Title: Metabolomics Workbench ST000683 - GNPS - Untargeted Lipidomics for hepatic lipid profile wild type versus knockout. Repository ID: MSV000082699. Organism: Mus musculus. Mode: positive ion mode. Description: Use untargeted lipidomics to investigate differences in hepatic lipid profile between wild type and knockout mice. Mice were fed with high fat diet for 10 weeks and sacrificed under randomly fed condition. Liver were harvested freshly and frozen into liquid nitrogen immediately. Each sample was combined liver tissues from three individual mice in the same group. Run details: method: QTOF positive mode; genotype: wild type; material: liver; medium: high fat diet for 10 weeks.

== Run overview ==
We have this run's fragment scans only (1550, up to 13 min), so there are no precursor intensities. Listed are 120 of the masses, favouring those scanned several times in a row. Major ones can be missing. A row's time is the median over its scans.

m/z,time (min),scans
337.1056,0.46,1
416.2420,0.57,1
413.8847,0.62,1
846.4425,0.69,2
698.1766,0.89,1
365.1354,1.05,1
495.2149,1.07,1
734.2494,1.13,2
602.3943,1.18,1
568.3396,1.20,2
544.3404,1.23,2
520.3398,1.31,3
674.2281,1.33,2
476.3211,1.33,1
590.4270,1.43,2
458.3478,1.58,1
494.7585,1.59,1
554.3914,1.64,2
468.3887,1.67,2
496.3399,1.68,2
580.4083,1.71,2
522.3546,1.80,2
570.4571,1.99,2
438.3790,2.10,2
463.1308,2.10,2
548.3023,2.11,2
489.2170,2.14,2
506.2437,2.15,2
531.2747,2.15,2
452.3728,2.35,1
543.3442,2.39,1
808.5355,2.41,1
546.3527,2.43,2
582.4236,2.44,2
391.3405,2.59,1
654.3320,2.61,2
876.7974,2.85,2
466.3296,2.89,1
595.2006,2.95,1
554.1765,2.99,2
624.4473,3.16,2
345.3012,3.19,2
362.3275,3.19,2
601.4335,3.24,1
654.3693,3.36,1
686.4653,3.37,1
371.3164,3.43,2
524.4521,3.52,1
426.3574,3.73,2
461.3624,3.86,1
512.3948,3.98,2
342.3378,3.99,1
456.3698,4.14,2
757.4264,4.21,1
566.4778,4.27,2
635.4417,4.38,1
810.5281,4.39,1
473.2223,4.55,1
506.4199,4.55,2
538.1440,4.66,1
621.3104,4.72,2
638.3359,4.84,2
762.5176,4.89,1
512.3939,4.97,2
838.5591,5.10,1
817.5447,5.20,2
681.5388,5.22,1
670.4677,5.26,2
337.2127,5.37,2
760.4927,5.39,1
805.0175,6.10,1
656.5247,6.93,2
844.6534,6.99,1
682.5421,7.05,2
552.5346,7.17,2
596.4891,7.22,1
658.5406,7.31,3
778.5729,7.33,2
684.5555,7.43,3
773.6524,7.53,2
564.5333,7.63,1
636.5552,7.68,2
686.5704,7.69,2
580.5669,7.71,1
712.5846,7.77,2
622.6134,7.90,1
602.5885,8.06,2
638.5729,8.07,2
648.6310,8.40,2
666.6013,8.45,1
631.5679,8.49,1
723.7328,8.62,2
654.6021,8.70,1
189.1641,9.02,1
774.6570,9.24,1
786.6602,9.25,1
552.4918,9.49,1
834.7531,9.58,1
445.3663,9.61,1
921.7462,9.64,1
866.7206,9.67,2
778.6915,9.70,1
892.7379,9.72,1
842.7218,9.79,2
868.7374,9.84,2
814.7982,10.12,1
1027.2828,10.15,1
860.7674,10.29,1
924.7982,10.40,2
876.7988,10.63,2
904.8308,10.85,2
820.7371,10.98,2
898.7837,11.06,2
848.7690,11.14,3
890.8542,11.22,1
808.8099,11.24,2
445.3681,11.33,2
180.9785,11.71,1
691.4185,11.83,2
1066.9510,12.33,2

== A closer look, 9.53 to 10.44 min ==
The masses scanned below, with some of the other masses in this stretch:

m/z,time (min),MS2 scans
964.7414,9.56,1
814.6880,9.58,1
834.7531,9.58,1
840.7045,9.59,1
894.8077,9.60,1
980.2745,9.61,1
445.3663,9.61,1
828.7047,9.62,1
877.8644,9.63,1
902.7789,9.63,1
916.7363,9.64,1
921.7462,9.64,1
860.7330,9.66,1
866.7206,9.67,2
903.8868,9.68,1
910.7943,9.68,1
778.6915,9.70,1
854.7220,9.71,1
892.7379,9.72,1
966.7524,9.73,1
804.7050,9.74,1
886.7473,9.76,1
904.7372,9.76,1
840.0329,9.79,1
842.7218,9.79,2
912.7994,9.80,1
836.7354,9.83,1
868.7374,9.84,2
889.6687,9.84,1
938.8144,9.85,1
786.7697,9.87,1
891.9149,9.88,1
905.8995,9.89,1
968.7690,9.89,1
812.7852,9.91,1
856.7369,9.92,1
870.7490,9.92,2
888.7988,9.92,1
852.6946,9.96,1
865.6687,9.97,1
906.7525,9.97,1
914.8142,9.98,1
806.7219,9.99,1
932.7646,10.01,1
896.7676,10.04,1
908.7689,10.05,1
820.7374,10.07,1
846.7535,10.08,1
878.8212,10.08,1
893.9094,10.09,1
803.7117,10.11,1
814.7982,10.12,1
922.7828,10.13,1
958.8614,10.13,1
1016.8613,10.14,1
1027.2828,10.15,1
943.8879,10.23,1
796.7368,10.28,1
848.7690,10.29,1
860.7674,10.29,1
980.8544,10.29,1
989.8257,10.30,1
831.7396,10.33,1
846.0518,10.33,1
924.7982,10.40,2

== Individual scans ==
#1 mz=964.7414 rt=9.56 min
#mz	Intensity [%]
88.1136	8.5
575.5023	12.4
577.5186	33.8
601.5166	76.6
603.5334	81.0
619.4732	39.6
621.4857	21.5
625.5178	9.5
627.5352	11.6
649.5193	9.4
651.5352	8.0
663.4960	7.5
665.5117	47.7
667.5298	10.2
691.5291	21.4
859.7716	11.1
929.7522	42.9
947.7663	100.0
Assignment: Ion formula probably C63H98NO6+.
Peak assignments:
m/z 575.5023 C37H67O4+
m/z 577.5186 C37H69O4+
m/z 601.5166 C39H69O4+
m/z 603.5334 C39H71O4+
m/z 619.4732 C41H63O4+
m/z 621.4857 C41H65O4+
m/z 625.5178 C41H69O4+
m/z 627.5352 C41H71O4+
m/z 649.5193 C43H69O4+
m/z 651.5352 C43H71O4+
m/z 663.4960 C43H67O5+
m/z 665.5117 C43H69O5+
m/z 667.5298 C43H71O5+
m/z 691.5291 C45H71O5+

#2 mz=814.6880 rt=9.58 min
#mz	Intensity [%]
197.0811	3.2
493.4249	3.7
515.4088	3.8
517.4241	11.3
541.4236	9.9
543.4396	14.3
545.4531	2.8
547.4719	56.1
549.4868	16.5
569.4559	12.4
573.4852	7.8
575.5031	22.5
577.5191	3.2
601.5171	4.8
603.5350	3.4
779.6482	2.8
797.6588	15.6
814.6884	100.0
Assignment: Ion formula C51H92NO6+; adduct and structure open. Likely class: Glycerolipids.
Peak assignments:
m/z 197.0811 C10H13O4+
m/z 493.4249 C31H57O4+
m/z 515.4088 C33H55O4+
m/z 517.4241 C33H57O4+
m/z 541.4236 C35H57O4+
m/z 543.4396 C35H59O4+
m/z 547.4719 C35H63O4+
m/z 549.4868 C35H65O4+
m/z 569.4559 C37H61O4+
m/z 573.4852 C37H65O4+
m/z 575.5031 C37H67O4+
m/z 577.5191 C37H69O4+
m/z 601.5171 C39H69O4+
m/z 603.5350 C39H71O4+
m/z 814.6884 precursor

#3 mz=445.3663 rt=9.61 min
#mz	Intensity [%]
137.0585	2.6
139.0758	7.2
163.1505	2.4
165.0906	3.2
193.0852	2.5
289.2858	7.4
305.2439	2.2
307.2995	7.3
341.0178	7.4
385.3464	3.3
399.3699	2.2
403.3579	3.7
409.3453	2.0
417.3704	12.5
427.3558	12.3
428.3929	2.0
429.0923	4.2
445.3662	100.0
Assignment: Ion formula C29H49O3+; adduct and structure open.
Peak assignments:
m/z 139.0758 C8H11O2+
m/z 165.0906 C10H13O2+
m/z 193.0852 C11H13O3+
m/z 307.2995 C21H39O+
m/z 385.3464 C27H45O+ (loss of C2H4O2)
m/z 403.3579 C27H47O2+ (loss of C2H2O)
m/z 409.3453 C29H45O+ (loss of 2 H2O)
m/z 417.3704 C28H49O2+ (loss of CO)
m/z 427.3558 C29H47O2+ (loss of H2O)
m/z 445.3662 precursor

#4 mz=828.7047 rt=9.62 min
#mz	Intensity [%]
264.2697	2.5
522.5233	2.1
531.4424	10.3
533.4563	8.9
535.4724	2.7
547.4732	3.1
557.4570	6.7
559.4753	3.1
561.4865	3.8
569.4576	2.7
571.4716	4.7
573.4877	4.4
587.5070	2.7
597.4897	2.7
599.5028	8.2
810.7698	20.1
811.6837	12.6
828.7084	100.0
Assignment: Level 3: TG 49:5 | C52H90O6 | [M+NH4]+. Only the total of carbons and double bonds is known.
Peak assignments:
m/z 264.2697 C18H34N+
m/z 522.5233 C34H68NO2+
m/z 531.4424 C34H59O4+
m/z 533.4563 C34H61O4+
m/z 535.4724 C34H63O4+
m/z 547.4732 C35H63O4+
m/z 557.4570 C36H61O4+
m/z 559.4753 C36H63O4+
m/z 561.4865 C36H65O4+
m/z 569.4576 C37H61O4+
m/z 571.4716 C37H63O4+
m/z 573.4877 C37H65O4+
m/z 587.5070 C38H67O4+
m/z 597.4897 C39H65O4+
m/z 599.5028 C39H67O4+
m/z 811.6837 C52H91O6+ (loss of NH3)
m/z 828.7084 precursor

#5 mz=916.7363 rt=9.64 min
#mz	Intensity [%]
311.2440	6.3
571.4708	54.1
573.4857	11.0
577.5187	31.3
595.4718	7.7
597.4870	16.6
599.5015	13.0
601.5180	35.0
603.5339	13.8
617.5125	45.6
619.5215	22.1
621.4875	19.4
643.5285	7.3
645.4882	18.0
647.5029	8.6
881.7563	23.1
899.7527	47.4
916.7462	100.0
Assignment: Ion formula C59H98NO6+; adduct and structure open. Likely class: Glycerolipids.
Peak assignments:
m/z 571.4708 C37H63O4+
m/z 573.4857 C37H65O4+
m/z 577.5187 C37H69O4+
m/z 595.4718 C39H63O4+
m/z 597.4870 C39H65O4+
m/z 599.5015 C39H67O4+
m/z 601.5180 C39H69O4+
m/z 603.5339 C39H71O4+
m/z 617.5125 C39H69O5+
m/z 619.5215 C38H69NO5+•
m/z 621.4875 C41H65O4+
m/z 643.5285 C41H71O5+
m/z 645.4882 C43H65O4+
m/z 647.5029 C43H67O4+
m/z 916.7462 precursor

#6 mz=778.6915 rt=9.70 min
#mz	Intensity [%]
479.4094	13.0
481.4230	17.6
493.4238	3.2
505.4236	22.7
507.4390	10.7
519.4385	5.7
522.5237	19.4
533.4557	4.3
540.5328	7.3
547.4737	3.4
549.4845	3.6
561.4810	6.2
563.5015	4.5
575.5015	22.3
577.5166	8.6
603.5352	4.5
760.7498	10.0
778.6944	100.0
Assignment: Ion formula C48H92NO6+; adduct and structure open. Likely class: Glycerolipids.
Peak assignments:
m/z 479.4094 C30H55O4+
m/z 481.4230 C30H57O4+
m/z 493.4238 C31H57O4+
m/z 505.4236 C32H57O4+
m/z 507.4390 C32H59O4+
m/z 519.4385 C33H59O4+
m/z 522.5237 C34H68NO2+
m/z 533.4557 C34H61O4+
m/z 540.5328 C34H70NO3+
m/z 547.4737 C35H63O4+
m/z 563.5015 C36H67O4+
m/z 575.5015 C37H67O4+
m/z 577.5166 C37H69O4+
m/z 603.5352 C39H71O4+
m/z 778.6944 precursor

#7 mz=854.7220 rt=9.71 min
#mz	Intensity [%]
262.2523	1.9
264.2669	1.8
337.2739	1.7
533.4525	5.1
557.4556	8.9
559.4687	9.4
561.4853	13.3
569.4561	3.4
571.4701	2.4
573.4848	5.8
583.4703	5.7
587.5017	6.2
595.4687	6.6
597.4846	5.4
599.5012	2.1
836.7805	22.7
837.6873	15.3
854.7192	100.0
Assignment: Ion formula C54H96NO6+; adduct and structure open. Likely class: Glycerolipids.
Peak assignments:
m/z 262.2523 C18H32N+
m/z 337.2739 C21H37O3+
m/z 557.4556 C36H61O4+
m/z 561.4853 C36H65O4+
m/z 569.4561 C37H61O4+
m/z 571.4701 C37H63O4+
m/z 573.4848 C37H65O4+
m/z 583.4703 C38H63O4+
m/z 587.5017 C38H67O4+
m/z 595.4687 C39H63O4+
m/z 597.4846 C39H65O4+
m/z 599.5012 C39H67O4+
m/z 854.7192 precursor

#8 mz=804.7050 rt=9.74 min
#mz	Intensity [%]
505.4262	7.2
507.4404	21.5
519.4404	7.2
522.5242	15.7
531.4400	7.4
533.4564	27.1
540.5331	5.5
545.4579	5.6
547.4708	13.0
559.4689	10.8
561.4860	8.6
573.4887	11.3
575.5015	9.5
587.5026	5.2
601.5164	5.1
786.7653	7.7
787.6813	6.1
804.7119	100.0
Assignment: Ion formula C50H94NO6+; adduct and structure open. Likely class: Glycerolipids.
Peak assignments:
m/z 505.4262 C32H57O4+
m/z 507.4404 C32H59O4+
m/z 519.4404 C33H59O4+
m/z 522.5242 C34H68NO2+
m/z 531.4400 C34H59O4+
m/z 533.4564 C34H61O4+
m/z 540.5331 C34H70NO3+
m/z 545.4579 C35H61O4+
m/z 547.4708 C35H63O4+
m/z 561.4860 C36H65O4+
m/z 573.4887 C37H65O4+
m/z 575.5015 C37H67O4+
m/z 587.5026 C38H67O4+
m/z 601.5164 C39H69O4+
m/z 787.6813 C50H91O6+ (loss of NH3)
m/z 804.7119 precursor

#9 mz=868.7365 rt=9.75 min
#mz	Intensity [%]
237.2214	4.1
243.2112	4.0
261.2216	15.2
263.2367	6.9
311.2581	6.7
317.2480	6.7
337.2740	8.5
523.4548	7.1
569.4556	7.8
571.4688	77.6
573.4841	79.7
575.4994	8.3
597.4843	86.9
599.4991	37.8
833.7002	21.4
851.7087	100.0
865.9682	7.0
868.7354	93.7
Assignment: triacylglycerol; TG 52:6; C55H94O6; [M+NH4]+.
Peak assignments:
m/z 237.2214 C16H29O+
m/z 243.2112 C18H27+
m/z 261.2216 C18H29O+
m/z 263.2367 C18H31O+
m/z 311.2581 C19H35O3+
m/z 317.2480 C21H33O2+
m/z 337.2740 C21H37O3+
m/z 523.4548 C36H59O2+
m/z 569.4556 C37H61O4+
m/z 833.7002 C55H93O5+ (loss of H2O + NH3)
m/z 851.7087 C55H95O6+ (loss of NH3)
m/z 868.7354 precursor

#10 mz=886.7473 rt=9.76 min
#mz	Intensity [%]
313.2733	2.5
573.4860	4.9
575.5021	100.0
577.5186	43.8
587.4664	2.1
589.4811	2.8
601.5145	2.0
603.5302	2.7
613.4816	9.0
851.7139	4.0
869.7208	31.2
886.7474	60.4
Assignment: Ion formula probably C55H100NO7+.
Peak assignments:
m/z 573.4860 C37H65O4+
m/z 575.5021 C37H67O4+
m/z 577.5186 C37H69O4+
m/z 613.4816 C39H65O5+
m/z 869.7208 C55H97O7+ (loss of NH3)
m/z 886.7474 precursor

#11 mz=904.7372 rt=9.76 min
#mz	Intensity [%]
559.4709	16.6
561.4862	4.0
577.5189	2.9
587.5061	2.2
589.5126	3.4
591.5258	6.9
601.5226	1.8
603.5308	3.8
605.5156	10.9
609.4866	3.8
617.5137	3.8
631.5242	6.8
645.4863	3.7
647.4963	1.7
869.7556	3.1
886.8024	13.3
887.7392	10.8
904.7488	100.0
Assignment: Ion formula C58H98NO6+; adduct and structure open. Likely class: Glycerolipids.
Peak assignments:
m/z 559.4709 C36H63O4+
m/z 561.4862 C36H65O4+
m/z 577.5189 C37H69O4+
m/z 587.5061 C38H67O4+
m/z 591.5258 C37H69NO4+•
m/z 605.5156 C38H69O5+
m/z 609.4866 C40H65O4+
m/z 617.5137 C39H69O5+
m/z 645.4863 C43H65O4+
m/z 887.7392 C58H97NO5+•
m/z 904.7488 precursor

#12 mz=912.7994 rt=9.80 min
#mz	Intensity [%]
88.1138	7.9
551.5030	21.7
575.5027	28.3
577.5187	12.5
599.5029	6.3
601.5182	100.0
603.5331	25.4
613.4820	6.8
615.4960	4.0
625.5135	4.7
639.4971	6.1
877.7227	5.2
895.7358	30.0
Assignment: Ion C58H106NO6+, likely [M+NH4]+ of C58H102O6; structure open. Likely class: Glycerolipids.
Peak assignments:
m/z 551.5030 C35H67O4+
m/z 575.5027 C37H67O4+
m/z 577.5187 C37H69O4+
m/z 599.5029 C39H67O4+
m/z 601.5182 C39H69O4+
m/z 603.5331 C39H71O4+
m/z 613.4820 C39H65O5+

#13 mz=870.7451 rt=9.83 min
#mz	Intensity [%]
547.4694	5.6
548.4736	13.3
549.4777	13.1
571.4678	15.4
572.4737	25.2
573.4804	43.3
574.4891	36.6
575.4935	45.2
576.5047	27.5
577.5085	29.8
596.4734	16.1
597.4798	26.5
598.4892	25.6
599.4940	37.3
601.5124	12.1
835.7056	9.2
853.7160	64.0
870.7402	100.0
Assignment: Ion formula C55H98NO6+; adduct and structure open. Likely class: Glycerolipids. What was isolated is the M+2 isotope of that ion.

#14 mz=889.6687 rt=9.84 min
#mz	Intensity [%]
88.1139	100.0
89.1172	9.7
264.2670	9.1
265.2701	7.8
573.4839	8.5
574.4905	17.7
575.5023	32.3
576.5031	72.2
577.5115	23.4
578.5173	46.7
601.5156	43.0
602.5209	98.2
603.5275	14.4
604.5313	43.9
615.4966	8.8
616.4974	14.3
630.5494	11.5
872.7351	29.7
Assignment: Appears at about the same time as scan 9, and the two masses fit one molecule, C55H94O6, as [M+NH4]+ there and [M+K]+ here. So this ion is probably C55H94KO6+.
Peak assignments:
m/z 573.4839 C39H66K+
m/z 574.4905 C39H67K+•
m/z 575.5023 C37H67O4+
m/z 576.5031 C39H69K+•
m/z 577.5115 C39H70K+
m/z 578.5173 C39H71K+•
m/z 602.5209 C41H71K+•
m/z 603.5275 C41H72K+
m/z 604.5313 C41H73K+•
m/z 615.4966 C39H67O5+
m/z 616.4974 C41H69KO+•
m/z 630.5494 C43H75K+•

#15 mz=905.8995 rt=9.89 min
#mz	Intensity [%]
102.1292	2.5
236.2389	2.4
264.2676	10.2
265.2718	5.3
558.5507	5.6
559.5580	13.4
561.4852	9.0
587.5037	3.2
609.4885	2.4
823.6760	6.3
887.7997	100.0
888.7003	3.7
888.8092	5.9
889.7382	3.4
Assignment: Ion formula probably C58H117N2O4+.

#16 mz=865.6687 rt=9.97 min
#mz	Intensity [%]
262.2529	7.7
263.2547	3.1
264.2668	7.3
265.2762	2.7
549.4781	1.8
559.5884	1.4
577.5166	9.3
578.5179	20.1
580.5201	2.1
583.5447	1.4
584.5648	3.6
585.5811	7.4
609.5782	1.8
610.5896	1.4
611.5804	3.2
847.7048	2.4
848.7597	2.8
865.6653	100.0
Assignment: Ion formula probably C53H94KO6+.
Peak assignments:
m/z 549.4781 C37H66K+
m/z 577.5166 C37H69O4+
m/z 578.5179 C39H71K+•
m/z 583.5447 C40H71O2+
m/z 585.5811 C37H77O4+
m/z 611.5804 C42H75O2+
m/z 865.6653 precursor

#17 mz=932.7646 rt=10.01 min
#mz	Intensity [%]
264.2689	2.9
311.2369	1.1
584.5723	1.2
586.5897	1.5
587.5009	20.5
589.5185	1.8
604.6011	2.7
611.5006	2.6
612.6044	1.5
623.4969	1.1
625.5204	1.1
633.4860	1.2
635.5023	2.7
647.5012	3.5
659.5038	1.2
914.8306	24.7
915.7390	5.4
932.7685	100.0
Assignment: [M+NH4]+ of TG 57:9, C60H98O6 (rule-based lipid annotation).
Peak assignments:
m/z 264.2689 C18H34N+
m/z 311.2369 C22H31O+
m/z 586.5897 C40H76NO+
m/z 587.5009 C38H67O4+
m/z 589.5185 C38H69O4+
m/z 604.6011 C40H78NO2+
m/z 611.5006 C40H67O4+
m/z 625.5204 C41H69O4+
m/z 633.4860 C42H65O4+
m/z 635.5023 C42H67O4+
m/z 647.5012 C43H67O4+
m/z 659.5038 C44H67O4+
m/z 915.7390 C60H99O6+ (loss of NH3)
m/z 932.7685 precursor

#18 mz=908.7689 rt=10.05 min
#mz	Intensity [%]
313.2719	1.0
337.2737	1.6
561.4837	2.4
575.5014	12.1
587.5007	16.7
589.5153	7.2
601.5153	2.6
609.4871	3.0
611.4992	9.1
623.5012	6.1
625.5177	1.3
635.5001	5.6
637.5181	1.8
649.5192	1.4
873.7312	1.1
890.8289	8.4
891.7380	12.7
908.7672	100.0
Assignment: Ion formula C58H102NO6+; adduct and structure open. Likely class: Glycerolipids.
Peak assignments:
m/z 337.2737 C21H37O3+
m/z 575.5014 C37H67O4+
m/z 587.5007 C38H67O4+
m/z 609.4871 C40H65O4+
m/z 623.5012 C41H67O4+
m/z 625.5177 C41H69O4+
m/z 635.5001 C42H67O4+
m/z 637.5181 C42H69O4+
m/z 649.5192 C43H69O4+
m/z 873.7312 C58H97O5+ (loss of H2O + NH3)
m/z 908.7672 precursor

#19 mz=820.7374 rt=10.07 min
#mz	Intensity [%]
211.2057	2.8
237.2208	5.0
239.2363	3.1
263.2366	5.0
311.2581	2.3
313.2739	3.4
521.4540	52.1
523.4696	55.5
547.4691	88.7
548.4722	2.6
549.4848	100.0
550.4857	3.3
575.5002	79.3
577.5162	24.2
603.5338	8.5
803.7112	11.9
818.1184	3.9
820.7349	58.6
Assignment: Lipid: TG 48:2 (C51H94O6, [M+NH4]+). Only the total of carbons and double bonds is known.
Peak assignments:
m/z 237.2208 C16H29O+
m/z 263.2366 C18H31O+
m/z 521.4540 C33H61O4+
m/z 523.4696 C33H63O4+
m/z 547.4691 C35H63O4+
m/z 549.4848 C35H65O4+
m/z 575.5002 C37H67O4+
m/z 577.5162 C37H69O4+
m/z 603.5338 C39H71O4+
m/z 803.7112 C51H95O6+ (loss of NH3)
m/z 820.7349 precursor

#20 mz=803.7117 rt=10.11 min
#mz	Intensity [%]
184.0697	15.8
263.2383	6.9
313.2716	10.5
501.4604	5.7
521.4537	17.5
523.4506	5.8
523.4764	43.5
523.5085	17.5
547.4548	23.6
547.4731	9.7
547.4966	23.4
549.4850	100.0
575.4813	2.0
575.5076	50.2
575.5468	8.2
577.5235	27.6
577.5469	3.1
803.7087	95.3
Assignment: Appears at about the same time as scan 19, and together they fit one molecule, C51H94O6, as [M+NH4]+ there and [M+H]+ here. That would make the ion C51H95O6+.
Peak assignments:
m/z 263.2383 C18H31O+
m/z 521.4537 C33H61O4+
m/z 523.4764 C33H63O4+
m/z 523.5085 C34H67O3+
m/z 547.4731 C35H63O4+
m/z 547.4966 C32H67O6+
m/z 549.4850 C35H65O4+
m/z 575.5076 C37H67O4+
m/z 577.5235 C37H69O4+
m/z 803.7087 precursor

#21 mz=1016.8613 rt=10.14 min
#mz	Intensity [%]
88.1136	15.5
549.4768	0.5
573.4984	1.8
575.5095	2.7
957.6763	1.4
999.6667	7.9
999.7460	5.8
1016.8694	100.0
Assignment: Ion formula probably C66H114NO6+.

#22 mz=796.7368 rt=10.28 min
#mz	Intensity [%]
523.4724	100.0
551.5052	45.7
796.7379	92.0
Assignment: Ion C49H98NO6+, likely [M+NH4]+ of C49H94O6; structure open. Likely class: Glycerolipids.
Peak assignments:
m/z 523.4724 C33H63O4+
m/z 551.5052 C35H67O4+
m/z 796.7379 precursor

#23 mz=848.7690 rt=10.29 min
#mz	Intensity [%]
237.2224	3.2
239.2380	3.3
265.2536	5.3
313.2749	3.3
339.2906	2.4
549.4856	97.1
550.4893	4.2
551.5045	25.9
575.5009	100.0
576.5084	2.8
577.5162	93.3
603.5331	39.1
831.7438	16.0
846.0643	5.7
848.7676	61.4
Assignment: [M+NH4]+ of TG 50:2, C53H98O6 (rule-based lipid annotation). Sum composition; the individual chains are not resolved.
Peak assignments:
m/z 265.2536 C18H33O+
m/z 549.4856 C35H65O4+
m/z 551.5045 C35H67O4+
m/z 575.5009 C37H67O4+
m/z 577.5162 C37H69O4+
m/z 603.5331 C39H71O4+
m/z 831.7438 C53H99O6+ (loss of NH3)
m/z 848.7676 precursor

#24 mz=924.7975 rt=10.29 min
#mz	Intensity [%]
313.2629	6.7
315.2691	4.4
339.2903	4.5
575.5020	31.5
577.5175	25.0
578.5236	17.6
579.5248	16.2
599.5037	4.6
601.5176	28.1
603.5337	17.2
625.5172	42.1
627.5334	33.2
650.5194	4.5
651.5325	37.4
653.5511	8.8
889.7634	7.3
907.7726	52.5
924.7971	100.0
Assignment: Ion formula C59H106NO6+; adduct and structure open. Likely class: Glycerolipids.
Peak assignments:
m/z 315.2691 C22H35O+
m/z 339.2903 C21H39O3+
m/z 575.5020 C37H67O4+
m/z 577.5175 C37H69O4+
m/z 599.5037 C39H67O4+
m/z 601.5176 C39H69O4+
m/z 603.5337 C39H71O4+
m/z 625.5172 C41H69O4+
m/z 627.5334 C41H71O4+
m/z 651.5325 C43H71O4+
m/z 653.5511 C43H73O4+
m/z 889.7634 C59H101O5+ (loss of H2O + NH3)
m/z 907.7726 C59H103O6+ (loss of NH3)
m/z 924.7971 precursor

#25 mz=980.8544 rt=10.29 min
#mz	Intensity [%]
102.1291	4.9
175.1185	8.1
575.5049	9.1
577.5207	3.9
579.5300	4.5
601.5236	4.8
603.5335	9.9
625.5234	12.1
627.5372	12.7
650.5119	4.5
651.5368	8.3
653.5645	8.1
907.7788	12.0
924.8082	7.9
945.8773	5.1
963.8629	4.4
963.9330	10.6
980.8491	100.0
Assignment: Not annotated.

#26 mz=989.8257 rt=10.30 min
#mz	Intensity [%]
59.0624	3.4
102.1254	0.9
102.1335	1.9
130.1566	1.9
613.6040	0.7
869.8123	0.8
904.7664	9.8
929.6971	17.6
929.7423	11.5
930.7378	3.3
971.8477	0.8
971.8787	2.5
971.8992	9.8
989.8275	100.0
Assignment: Ion formula probably C63H109N2O6+. Another ion of the same compound would help confirm this.

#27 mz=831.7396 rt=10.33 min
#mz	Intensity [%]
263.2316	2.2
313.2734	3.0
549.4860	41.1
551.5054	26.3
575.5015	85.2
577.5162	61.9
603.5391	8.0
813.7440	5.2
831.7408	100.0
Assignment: Elutes with scan 23, and the two masses fit one molecule, C53H98O6, as [M+NH4]+ there and [M+H]+ here. The ion is then C53H99O6+.
Peak assignments:
m/z 549.4860 C35H65O4+
m/z 551.5054 C35H67O4+
m/z 575.5015 C37H67O4+
m/z 577.5162 C37H69O4+
m/z 603.5391 C39H71O4+
m/z 831.7408 precursor

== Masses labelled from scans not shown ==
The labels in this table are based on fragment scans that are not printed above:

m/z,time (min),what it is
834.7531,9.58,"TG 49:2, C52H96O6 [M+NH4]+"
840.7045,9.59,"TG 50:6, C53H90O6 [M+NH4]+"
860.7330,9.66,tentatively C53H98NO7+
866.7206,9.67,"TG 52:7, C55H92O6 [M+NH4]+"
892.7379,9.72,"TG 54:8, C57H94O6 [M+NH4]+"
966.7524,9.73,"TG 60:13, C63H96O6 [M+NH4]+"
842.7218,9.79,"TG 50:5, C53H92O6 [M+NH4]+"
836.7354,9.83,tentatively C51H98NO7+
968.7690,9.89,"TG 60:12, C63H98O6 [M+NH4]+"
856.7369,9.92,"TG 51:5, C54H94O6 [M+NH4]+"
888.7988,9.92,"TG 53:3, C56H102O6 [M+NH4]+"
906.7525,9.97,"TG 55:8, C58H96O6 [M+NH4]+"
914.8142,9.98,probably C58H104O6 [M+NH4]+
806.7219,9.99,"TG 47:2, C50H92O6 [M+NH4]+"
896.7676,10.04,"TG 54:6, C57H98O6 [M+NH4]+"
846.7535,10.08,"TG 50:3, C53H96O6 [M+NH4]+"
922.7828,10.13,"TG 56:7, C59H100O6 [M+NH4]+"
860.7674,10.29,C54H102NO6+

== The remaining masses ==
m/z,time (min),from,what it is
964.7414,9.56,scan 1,tentatively C63H98NO6+
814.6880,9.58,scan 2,C51H92NO6+
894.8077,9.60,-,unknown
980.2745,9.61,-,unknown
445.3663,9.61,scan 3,C29H49O3+
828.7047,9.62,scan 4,"TG 49:5, C52H90O6 [M+NH4]+"
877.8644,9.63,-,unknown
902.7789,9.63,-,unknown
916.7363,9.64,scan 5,C59H98NO6+
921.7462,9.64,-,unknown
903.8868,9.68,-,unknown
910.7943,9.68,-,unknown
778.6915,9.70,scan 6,C48H92NO6+
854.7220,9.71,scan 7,C54H96NO6+
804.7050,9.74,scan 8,C50H94NO6+
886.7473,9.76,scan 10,tentatively C55H100NO7+
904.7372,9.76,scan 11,C58H98NO6+
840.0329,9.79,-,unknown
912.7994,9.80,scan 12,probably C58H102O6 [M+NH4]+
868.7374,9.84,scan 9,"TG 52:6, C55H94O6 [M+NH4]+"
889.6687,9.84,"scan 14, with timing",probably [M+K]+ of the molecule that gives 868.7374 (TG 52:6)
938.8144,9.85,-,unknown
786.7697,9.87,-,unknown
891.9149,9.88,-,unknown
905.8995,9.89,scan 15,tentatively C58H117N2O4+
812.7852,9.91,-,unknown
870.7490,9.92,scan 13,perhaps an isotope peak of C55H98NO6+
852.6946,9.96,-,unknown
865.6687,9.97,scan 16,tentatively C53H94KO6+
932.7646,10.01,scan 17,"TG 57:9, C60H98O6 [M+NH4]+"
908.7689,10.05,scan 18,C58H102NO6+
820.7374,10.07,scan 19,"TG 48:2, C51H94O6 [M+NH4]+"
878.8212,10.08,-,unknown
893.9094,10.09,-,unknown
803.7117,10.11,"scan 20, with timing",probably [M+H]+ of the molecule that gives 820.7374 (TG 48:2)
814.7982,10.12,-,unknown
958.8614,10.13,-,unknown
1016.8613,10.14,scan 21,tentatively C66H114NO6+
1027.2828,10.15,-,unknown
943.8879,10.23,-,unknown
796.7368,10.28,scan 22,probably C49H94O6 [M+NH4]+
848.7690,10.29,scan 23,"TG 50:2, C53H98O6 [M+NH4]+"
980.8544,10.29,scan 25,unknown
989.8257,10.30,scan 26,tentatively C63H109N2O6+
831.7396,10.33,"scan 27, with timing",probably [M+H]+ of the molecule that gives 848.7690 (TG 50:2)
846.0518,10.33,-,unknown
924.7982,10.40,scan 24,C59H106NO6+

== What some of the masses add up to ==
- At 9.84 min, 2 masses probably come from one molecule, TG 52:6 (C55H94O6): 868.7374 [M+NH4]+ and 889.6687 [M+K]+.
- At 10.07 min, 2 masses probably come from one molecule, TG 48:2 (C51H94O6): 820.7374 [M+NH4]+ and 803.7117 [M+H]+.
- At 10.29 min, 2 masses probably come from one molecule, TG 50:2 (C53H98O6): 848.7690 [M+NH4]+ and 831.7396 [M+H]+.